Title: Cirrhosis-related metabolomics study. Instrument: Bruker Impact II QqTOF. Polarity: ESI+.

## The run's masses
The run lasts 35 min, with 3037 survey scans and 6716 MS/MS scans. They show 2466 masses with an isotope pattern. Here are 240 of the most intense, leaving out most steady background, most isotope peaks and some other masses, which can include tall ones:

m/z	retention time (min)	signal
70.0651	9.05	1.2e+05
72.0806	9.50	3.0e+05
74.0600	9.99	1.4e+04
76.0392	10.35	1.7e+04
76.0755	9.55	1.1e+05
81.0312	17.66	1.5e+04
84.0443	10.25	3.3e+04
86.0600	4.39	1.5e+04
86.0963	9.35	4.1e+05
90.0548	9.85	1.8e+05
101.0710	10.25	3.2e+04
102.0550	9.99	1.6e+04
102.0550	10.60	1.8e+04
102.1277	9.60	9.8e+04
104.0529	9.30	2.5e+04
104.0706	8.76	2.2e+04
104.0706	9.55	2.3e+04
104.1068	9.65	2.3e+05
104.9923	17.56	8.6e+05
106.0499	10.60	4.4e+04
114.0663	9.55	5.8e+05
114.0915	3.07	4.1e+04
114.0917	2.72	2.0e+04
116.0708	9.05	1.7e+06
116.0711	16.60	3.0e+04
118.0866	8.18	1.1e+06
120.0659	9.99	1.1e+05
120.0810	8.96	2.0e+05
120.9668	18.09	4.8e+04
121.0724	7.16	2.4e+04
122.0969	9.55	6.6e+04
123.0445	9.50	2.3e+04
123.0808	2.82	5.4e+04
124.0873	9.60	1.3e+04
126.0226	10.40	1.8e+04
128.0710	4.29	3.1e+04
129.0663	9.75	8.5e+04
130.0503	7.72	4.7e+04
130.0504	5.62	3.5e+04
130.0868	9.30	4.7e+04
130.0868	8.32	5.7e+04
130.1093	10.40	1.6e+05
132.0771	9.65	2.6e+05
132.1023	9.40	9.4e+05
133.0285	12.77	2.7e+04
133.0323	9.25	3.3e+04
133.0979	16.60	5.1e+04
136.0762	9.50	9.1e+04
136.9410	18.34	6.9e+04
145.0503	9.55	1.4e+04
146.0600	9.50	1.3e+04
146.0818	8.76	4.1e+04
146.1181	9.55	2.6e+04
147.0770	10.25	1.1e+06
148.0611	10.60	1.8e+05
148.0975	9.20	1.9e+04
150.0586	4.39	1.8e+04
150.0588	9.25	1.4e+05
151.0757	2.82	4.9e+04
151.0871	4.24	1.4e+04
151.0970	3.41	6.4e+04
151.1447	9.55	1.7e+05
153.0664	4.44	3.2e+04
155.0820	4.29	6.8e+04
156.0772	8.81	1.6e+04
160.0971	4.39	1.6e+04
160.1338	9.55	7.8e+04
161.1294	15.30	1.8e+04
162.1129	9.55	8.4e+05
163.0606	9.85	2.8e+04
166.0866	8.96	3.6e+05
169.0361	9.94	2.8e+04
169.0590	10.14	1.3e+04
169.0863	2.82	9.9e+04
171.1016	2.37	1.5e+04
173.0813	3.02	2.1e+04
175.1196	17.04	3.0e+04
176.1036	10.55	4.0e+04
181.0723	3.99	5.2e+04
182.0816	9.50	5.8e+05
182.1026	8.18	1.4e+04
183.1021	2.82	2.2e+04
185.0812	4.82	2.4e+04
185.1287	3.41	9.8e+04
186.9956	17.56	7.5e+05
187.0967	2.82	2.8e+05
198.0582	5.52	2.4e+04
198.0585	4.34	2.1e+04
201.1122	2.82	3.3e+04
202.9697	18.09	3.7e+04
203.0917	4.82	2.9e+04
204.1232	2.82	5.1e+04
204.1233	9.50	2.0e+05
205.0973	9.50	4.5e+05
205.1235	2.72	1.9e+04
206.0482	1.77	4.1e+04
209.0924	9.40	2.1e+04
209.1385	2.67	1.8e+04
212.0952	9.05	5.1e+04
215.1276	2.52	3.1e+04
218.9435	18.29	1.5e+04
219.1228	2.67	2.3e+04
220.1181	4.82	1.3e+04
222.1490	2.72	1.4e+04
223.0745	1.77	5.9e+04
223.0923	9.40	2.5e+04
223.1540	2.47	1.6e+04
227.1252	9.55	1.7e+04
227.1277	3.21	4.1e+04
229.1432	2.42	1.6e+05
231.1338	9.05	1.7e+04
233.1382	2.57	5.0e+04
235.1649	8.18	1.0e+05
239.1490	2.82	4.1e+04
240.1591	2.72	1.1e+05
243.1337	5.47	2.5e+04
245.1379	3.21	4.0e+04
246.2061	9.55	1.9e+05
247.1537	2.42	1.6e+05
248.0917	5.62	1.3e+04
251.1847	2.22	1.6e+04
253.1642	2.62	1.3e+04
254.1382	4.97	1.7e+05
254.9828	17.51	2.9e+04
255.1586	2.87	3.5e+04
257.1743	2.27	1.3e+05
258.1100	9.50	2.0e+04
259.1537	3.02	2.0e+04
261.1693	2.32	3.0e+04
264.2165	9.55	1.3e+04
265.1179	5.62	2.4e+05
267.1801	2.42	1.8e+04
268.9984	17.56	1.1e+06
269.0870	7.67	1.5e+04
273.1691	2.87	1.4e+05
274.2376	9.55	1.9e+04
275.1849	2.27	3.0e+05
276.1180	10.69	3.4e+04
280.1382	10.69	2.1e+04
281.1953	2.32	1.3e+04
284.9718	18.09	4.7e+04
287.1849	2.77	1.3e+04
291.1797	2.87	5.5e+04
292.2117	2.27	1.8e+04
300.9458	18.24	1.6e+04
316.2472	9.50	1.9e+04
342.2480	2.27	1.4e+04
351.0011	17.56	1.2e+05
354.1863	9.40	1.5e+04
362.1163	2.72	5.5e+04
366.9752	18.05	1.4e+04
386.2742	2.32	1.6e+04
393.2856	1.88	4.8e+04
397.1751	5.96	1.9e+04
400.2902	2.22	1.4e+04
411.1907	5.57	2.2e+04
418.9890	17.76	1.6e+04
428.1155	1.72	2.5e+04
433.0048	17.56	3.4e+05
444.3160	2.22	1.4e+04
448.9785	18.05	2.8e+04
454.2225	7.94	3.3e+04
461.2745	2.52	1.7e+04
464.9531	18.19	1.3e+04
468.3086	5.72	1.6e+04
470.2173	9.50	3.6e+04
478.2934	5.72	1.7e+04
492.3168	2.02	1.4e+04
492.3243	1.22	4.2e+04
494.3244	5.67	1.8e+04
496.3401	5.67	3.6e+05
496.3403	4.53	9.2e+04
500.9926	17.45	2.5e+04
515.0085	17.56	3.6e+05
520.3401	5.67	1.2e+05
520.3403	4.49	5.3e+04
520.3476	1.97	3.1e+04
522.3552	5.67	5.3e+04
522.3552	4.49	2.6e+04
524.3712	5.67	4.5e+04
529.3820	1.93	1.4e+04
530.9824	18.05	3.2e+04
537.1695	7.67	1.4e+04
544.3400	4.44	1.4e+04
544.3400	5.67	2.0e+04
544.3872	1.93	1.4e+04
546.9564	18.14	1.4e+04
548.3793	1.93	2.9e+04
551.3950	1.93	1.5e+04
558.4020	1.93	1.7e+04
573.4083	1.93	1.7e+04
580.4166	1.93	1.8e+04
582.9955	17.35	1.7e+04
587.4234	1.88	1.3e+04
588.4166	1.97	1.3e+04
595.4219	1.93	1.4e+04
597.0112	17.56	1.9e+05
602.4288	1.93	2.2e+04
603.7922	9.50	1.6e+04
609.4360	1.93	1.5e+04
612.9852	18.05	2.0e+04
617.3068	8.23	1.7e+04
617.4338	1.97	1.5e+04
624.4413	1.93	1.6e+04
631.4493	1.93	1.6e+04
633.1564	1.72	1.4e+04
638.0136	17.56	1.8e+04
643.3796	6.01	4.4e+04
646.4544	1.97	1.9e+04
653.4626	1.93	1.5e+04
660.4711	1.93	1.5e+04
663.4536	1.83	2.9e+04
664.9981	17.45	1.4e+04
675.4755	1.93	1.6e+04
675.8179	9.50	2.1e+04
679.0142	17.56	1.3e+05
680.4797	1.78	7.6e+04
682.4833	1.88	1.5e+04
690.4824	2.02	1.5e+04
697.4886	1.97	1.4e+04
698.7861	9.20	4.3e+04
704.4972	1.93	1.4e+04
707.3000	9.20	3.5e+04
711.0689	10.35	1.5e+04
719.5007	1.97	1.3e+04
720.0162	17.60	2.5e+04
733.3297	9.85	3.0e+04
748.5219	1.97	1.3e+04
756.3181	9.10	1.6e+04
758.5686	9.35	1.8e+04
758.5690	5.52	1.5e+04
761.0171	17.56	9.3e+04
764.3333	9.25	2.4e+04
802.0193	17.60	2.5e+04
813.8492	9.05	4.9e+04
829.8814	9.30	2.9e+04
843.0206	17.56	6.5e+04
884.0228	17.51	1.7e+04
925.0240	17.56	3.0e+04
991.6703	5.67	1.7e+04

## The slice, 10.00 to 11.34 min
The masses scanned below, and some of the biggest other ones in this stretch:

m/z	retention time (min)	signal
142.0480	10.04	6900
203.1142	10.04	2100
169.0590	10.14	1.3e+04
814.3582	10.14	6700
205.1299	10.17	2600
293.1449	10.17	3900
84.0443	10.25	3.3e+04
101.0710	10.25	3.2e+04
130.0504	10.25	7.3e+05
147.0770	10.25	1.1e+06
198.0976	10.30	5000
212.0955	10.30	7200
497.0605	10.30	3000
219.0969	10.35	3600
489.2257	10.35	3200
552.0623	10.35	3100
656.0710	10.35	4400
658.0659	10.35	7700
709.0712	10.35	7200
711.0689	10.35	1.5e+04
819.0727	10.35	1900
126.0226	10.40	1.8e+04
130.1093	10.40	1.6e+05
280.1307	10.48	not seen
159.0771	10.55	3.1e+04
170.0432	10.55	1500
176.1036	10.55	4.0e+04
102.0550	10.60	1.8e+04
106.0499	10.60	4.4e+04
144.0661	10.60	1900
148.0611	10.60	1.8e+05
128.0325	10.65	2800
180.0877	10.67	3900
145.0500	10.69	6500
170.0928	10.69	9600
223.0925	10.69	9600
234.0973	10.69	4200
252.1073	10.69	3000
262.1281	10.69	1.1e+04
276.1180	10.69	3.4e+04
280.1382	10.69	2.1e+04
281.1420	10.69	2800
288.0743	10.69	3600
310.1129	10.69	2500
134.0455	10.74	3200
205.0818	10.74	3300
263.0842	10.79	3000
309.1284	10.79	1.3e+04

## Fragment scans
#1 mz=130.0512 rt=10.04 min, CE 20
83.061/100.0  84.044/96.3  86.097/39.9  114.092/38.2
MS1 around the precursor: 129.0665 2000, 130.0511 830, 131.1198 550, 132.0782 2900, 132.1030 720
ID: Ion formula probably C5H8NO3+. Much of the strong signal is not assigned to this ion.

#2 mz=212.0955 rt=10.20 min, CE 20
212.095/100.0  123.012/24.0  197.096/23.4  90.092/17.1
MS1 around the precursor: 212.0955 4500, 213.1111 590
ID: Composition C7H18NO4S+; not identified further. Class: Organic sulfonic acids and derivatives. A better scan would help confirm this.
Annotated peaks:
- 212.095 = C7H18NO4S+ precursor
- 123.012 = C3H7O3S+ (C4H11NO lost)
- 90.092 = C4H12NO+

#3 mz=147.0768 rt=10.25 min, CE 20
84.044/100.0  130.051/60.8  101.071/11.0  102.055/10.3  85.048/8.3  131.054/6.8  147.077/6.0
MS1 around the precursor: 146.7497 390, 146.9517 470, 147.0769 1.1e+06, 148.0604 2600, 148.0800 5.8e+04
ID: Composition C5H11N2O3+; not identified further. Class: Carboxylic acids and derivatives.
Annotated peaks:
- 147.077 = C5H11N2O3+ precursor
- 130.051 = C5H8NO3+ (NH3 lost)
- 102.055 = C4H8NO2+ (CH3NO lost)
- 101.071 = C4H9N2O+ (CH2O2 lost)
- 84.044 = C4H6NO+ (CH5NO2 lost)

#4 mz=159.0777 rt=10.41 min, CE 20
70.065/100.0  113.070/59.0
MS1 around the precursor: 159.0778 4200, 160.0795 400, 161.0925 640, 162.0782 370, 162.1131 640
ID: Likely formula C6H10N2O3 ([M+H]+, ion C6H11N2O3+). Class: Carboxylic acids and derivatives.
Annotated peaks:
- 113.070 = C5H9N2O+ (CH2O2 lost)
- 70.065 = C4H8N+ (C2H3NO3 lost)

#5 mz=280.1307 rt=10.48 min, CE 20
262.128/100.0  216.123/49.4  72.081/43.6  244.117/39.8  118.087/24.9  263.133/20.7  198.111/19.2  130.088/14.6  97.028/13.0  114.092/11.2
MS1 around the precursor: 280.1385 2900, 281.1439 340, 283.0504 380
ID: Fragments with one fitting formula: 130.088 C6H12NO2+, 118.087 C5H12NO2+, 72.081 C4H10N+.

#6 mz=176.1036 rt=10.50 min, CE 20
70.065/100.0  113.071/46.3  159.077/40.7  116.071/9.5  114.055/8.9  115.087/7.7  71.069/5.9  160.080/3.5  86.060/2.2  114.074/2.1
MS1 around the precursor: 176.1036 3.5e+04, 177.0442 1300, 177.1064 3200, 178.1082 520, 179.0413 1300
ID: Level 2: Citrulline | C6H13N3O3 | [M+H]+ | NC(=O)NCCCC(N)C(=O)O A positional isomer or stereoisomer could give the same spectrum. (Carboxylic acids and derivatives).
Annotated peaks:
- 159.077 = C6H11N2O3+ (NH3 lost)
- 116.071 = C5H10NO2+ (piece *CCCC(N)C(=O)O)
- 115.087 = C5H11N2O+ (CH3NO2 lost)
- 114.055 = C5H8NO2+ (CH6N2O lost)
- 113.071 = C5H9N2O+ (CH5NO2 lost)
- 70.065 = C4H8N+

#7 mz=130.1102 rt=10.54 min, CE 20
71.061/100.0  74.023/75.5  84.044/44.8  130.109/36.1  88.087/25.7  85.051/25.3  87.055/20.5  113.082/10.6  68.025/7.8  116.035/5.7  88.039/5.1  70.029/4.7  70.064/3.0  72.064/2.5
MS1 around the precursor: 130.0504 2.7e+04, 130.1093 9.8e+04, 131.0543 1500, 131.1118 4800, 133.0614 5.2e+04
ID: Likely formula C4H11N5 ([M+H]+, ion C4H12N5+).
Annotated peaks:
- 130.109 = C4H12N5+ precursor
- 113.082 = C4H9N4+ (NH3 lost)
- 88.087 = C3H10N3+ (CH2N2 lost)
- 71.061 = C3H7N2+ (CH5N3 lost)

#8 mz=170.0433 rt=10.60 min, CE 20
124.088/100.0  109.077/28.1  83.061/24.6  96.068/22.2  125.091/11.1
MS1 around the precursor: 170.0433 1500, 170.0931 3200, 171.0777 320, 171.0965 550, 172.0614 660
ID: Ion formula probably C5H9NNaO4+. Much of the strong signal is not assigned to this ion. The spectrum may be mixed.

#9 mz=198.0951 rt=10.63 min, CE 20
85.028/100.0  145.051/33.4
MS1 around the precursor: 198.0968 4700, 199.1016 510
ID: Ion formula probably C6H16NO6+. Another ion of the same compound would help confirm this.
Annotated peaks:
- 145.051 = C6H9O4+ (2 H2O + NH3 lost)
- 85.028 = C4H5O2+

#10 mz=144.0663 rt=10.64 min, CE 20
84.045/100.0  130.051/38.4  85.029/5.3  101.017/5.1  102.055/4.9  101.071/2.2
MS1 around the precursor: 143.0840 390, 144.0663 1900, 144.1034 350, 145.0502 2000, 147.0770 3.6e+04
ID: Likely formula C6H9NO3 ([M+H]+, ion C6H10NO3+). A better scan would help confirm this.
Annotated peaks:
- 130.051 = C5H8NO3+ (CH2 lost)
- 102.055 = C4H8NO2+ (C2H2O lost)
- 85.029 = C4H5O2+ (C2H5NO lost)
- 84.045 = C4H6NO+ (C2H4O2 lost)

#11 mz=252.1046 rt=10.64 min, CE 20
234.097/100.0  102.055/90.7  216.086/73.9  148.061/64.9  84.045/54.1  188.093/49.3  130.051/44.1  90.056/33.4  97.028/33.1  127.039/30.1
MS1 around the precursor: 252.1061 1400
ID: Ion formula probably C9H18NO7+. A better scan would help confirm this.
Chance of each structure for C9H17NO7 [M+H]+:
- N-(1-deoxy-fructopyranos-1-yl)-alanine betaine, CC(NCC1(O)OCC(O)C(O)C1O)C(=O)O 24%
- N-(1-Deoxy-1-fructosyl)alanine, CC(NCC1(O)OC(CO)C(O)C1O)C(=O)O 13%
- not listed 63%
Annotated peaks:
- 234.097 = C9H16NO6+ (H2O lost)
- 216.086 = C9H14NO5+ (2 H2O lost)
- 188.093 = C8H14NO4+ (CH2O2 + H2O lost)
- 148.061 = C5H10NO4+
- 130.051 = C5H8NO3+
- 127.039 = C6H7O3+
- 102.055 = C4H8NO2+
- 97.028 = C5H5O2+
- 90.056 = C3H8NO2+
- 84.045 = C4H6NO+

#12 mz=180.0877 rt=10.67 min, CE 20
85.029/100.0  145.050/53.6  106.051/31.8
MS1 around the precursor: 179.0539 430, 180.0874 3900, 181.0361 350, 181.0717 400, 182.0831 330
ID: Ion formula probably C6H14NO5+.
Annotated peaks:
- 145.050 = C6H9O4+ (H2O + NH3 lost)
- 106.051 = C3H8NO3+ (C3H6O2 lost)
- 85.029 = C4H5O2+

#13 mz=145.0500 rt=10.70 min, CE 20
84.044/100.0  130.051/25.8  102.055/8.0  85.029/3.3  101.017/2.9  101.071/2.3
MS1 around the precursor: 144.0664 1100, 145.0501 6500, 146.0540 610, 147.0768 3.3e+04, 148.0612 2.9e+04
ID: Candidate ion formulas, none certain: C7H5N4+ 0.56. If right, neutral C7H4N4, [M+H]+.

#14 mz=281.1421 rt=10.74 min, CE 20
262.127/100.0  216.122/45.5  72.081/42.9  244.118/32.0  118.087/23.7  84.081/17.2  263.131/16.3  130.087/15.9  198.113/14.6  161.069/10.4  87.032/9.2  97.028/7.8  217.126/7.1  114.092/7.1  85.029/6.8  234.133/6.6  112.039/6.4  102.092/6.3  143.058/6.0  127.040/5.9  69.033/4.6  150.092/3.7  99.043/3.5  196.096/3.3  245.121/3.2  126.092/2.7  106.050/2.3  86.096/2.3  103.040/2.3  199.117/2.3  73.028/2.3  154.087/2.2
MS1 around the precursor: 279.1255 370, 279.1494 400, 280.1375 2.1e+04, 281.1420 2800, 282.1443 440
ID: Likely formula C11H21NO7 ([M+H]+, ion C11H22NO7+). Class: Carboxylic acids and derivatives. The selected precursor is its M+1 isotope peak.

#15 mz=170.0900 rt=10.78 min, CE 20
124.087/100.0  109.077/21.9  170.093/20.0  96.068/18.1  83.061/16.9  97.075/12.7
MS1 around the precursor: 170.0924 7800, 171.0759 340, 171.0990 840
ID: [M+H]+ of C7H11N3O2, probably 1-Methyl-L-histidine, Cn1cnc(CC(N)C(=O)O)c1.
Chance of each structure for C7H11N3O2 [M+H]+:
- 1-Methyl-L-histidine, Cn1cnc(CC(N)C(=O)O)c1 73%
- 3-methylhistidine, Cn1cncc1CC(N)C(=O)O 4%
- 2-amino-3-(2-methyl-1H-imidazol-5-yl)propanoic acid, Cc1ncc(CC(N)C(=O)O)[nH]1 3%
- not listed 20%
Annotated peaks:
- 170.093 = C7H12N3O2+ precursor
- 124.087 = C6H10N3+ (CH2O2 lost)
- 109.077 = C6H9N2+ (CH3NO2 lost)
- 97.075 = C5H9N2+ (piece *Cc1cn(C)cn1)
- 83.061 = C4H7N2+ (piece *c1cn(C)cn1)

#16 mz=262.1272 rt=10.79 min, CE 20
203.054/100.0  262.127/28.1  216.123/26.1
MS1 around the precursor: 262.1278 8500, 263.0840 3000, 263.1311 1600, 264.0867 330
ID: Likely formula C11H21NO7 ([M+H-H2O]+, ion C11H20NO6+). Class: Carboxylic acids and derivatives. Another ion of the same compound would help confirm this.
Annotated peaks:
- 262.127 = C11H20NO6+ precursor
- 216.123 = C10H18NO4+ (CH2O2 lost)
- 203.054 = C8H11O6+ (C3H9N lost)

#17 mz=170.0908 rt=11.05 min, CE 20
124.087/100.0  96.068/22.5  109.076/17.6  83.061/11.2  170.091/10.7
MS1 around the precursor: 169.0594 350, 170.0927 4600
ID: [M+H]+ of C7H11N3O2, probably 1-Methyl-L-histidine, Cn1cnc(CC(N)C(=O)O)c1. Class: Carboxylic acids and derivatives.
Chance of each structure for C7H11N3O2 [M+H]+:
- 1-Methyl-L-histidine, Cn1cnc(CC(N)C(=O)O)c1 73%
- 3-methylhistidine, Cn1cncc1CC(N)C(=O)O 4%
- 2-amino-3-(2-methyl-1H-imidazol-5-yl)propanoic acid, Cc1ncc(CC(N)C(=O)O)[nH]1 3%
- not listed 20%
Annotated peaks:
- 170.091 = C7H12N3O2+ precursor
- 124.087 = C6H10N3+ (CH2O2 lost)
- 109.076 = C6H9N2+ (CH3NO2 lost)
- 83.061 = C4H7N2+ (piece *c1cn(C)cn1)

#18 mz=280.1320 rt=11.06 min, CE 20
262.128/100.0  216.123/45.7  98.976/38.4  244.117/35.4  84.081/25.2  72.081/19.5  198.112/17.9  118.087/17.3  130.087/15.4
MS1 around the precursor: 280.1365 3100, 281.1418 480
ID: This mass peaks at the same time as that of scan 16, and together they fit one molecule, C11H21NO7, as [M+H-H2O]+ there and [M+H]+ here. Going by this scan only: Fragments with one fitting formula: 118.087 C5H12NO2+, 84.081 C5H10N+, 72.081 C4H10N+. Often a marker: 84.081 (lysine or pipecolate immonium); isomers are possible.

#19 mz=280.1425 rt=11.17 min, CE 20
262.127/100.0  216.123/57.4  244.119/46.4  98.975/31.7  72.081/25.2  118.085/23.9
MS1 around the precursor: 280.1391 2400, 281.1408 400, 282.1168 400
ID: This mass peaks at the same time as that of scan 16, and together they fit one molecule, C11H21NO7, as [M+H-H2O]+ there and [M+H]+ here. Without that clue: Fragments with one fitting formula: 118.085 C5H12NO2+, 72.081 C4H10N+.

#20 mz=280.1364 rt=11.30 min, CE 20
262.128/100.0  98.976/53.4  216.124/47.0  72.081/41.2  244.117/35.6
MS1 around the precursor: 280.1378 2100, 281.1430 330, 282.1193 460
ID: This mass peaks at the same time as that of scan 16, and the two masses fit one molecule, C11H21NO7, as [M+H-H2O]+ there and [M+H]+ here. The ion is then C11H22NO7+.
Chance of each structure for C11H21NO7 [M+H]+:
- CC(C)C(N)C(=O)OC(C=O)C(O)C(O)C(O)CO 13%
- CC(C)C(NCC(=O)C(O)C(O)C(O)CO)C(=O)O 7%
- N-(1-deoxy-fructopyranos-1-yl)-valine betaine, CC(C)C(NCC1(O)OCC(O)C(O)C1O)C(=O)O 5%
- N-(1-Deoxy-1-fructosyl)valine, CC(C)C(NCC1(O)OC(CO)C(O)C1O)C(=O)O 4%
- not listed 71%
Annotated peaks:
- 262.128 = C11H20NO6+ (H2O lost)
- 244.117 = C11H18NO5+ (2 H2O lost)
- 216.124 = C10H18NO4+ (CH2O2 + H2O lost)
- 72.081 = C4H10N+

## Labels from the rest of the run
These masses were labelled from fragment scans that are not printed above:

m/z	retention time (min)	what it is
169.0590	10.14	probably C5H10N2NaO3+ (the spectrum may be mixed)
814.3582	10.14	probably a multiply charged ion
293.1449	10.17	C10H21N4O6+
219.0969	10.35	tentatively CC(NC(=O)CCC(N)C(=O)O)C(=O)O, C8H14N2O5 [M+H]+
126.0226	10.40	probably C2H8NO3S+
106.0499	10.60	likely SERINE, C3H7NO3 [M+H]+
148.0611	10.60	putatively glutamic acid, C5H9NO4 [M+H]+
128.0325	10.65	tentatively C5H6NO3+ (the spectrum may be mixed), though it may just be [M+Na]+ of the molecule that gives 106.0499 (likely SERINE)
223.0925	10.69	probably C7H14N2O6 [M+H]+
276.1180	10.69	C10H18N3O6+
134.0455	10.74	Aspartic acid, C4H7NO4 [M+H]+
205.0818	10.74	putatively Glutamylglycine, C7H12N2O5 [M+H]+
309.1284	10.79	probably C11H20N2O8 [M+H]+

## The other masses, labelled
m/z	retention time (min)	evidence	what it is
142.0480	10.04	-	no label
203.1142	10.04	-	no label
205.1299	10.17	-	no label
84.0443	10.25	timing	probably an in-source fragment of the molecule that gives 147.0770 (C5H11N2O3+)
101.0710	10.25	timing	probably an in-source fragment of the molecule that gives 147.0770 (C5H11N2O3+)
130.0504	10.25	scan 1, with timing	C5H8NO3+, probably an in-source fragment of the molecule that gives 147.0770 (C5H11N2O3+)
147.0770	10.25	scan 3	C5H11N2O3+
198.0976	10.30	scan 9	tentatively C6H16NO6+
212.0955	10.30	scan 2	probably C7H18NO4S+
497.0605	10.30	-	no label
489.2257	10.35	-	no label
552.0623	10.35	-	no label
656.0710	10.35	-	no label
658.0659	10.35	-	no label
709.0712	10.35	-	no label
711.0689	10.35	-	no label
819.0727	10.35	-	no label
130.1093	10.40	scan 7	probably C4H11N5 [M+H]+
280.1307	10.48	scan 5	no label
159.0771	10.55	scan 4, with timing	probably [M+H-NH3]+ of the molecule that gives 176.1036 (putatively Citrulline)
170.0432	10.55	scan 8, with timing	probably [M+Na]+ of the molecule that gives 148.0611 (putatively glutamic acid)
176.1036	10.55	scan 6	putatively Citrulline, C6H13N3O3 [M+H]+
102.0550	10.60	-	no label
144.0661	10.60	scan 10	probably C6H9NO3 [M+H]+
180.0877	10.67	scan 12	tentatively C6H14NO5+
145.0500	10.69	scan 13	no label
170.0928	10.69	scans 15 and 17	likely 1-Methyl-L-histidine, C7H11N3O2 [M+H]+
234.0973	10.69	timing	probably an in-source fragment of the molecule that gives 252.1073 (tentatively C9H18NO7+)
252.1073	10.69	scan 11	tentatively C9H18NO7+
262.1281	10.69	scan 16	probably C11H21NO7 [M+H-H2O]+
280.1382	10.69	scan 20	tentatively C11H22NO7+
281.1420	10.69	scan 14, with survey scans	probably an isotope peak of 280.1382
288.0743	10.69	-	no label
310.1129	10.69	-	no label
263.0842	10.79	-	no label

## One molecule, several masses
- At 10.55 min, 2 masses probably come from one molecule, putatively Citrulline (C6H13N3O3): 176.1036 [M+H]+ and 159.0771 [M+H-NH3]+.
- At 10.60 min, 2 masses probably come from one molecule, putatively glutamic acid (C5H9NO4): 148.0611 [M+H]+ and 170.0432 [M+Na]+.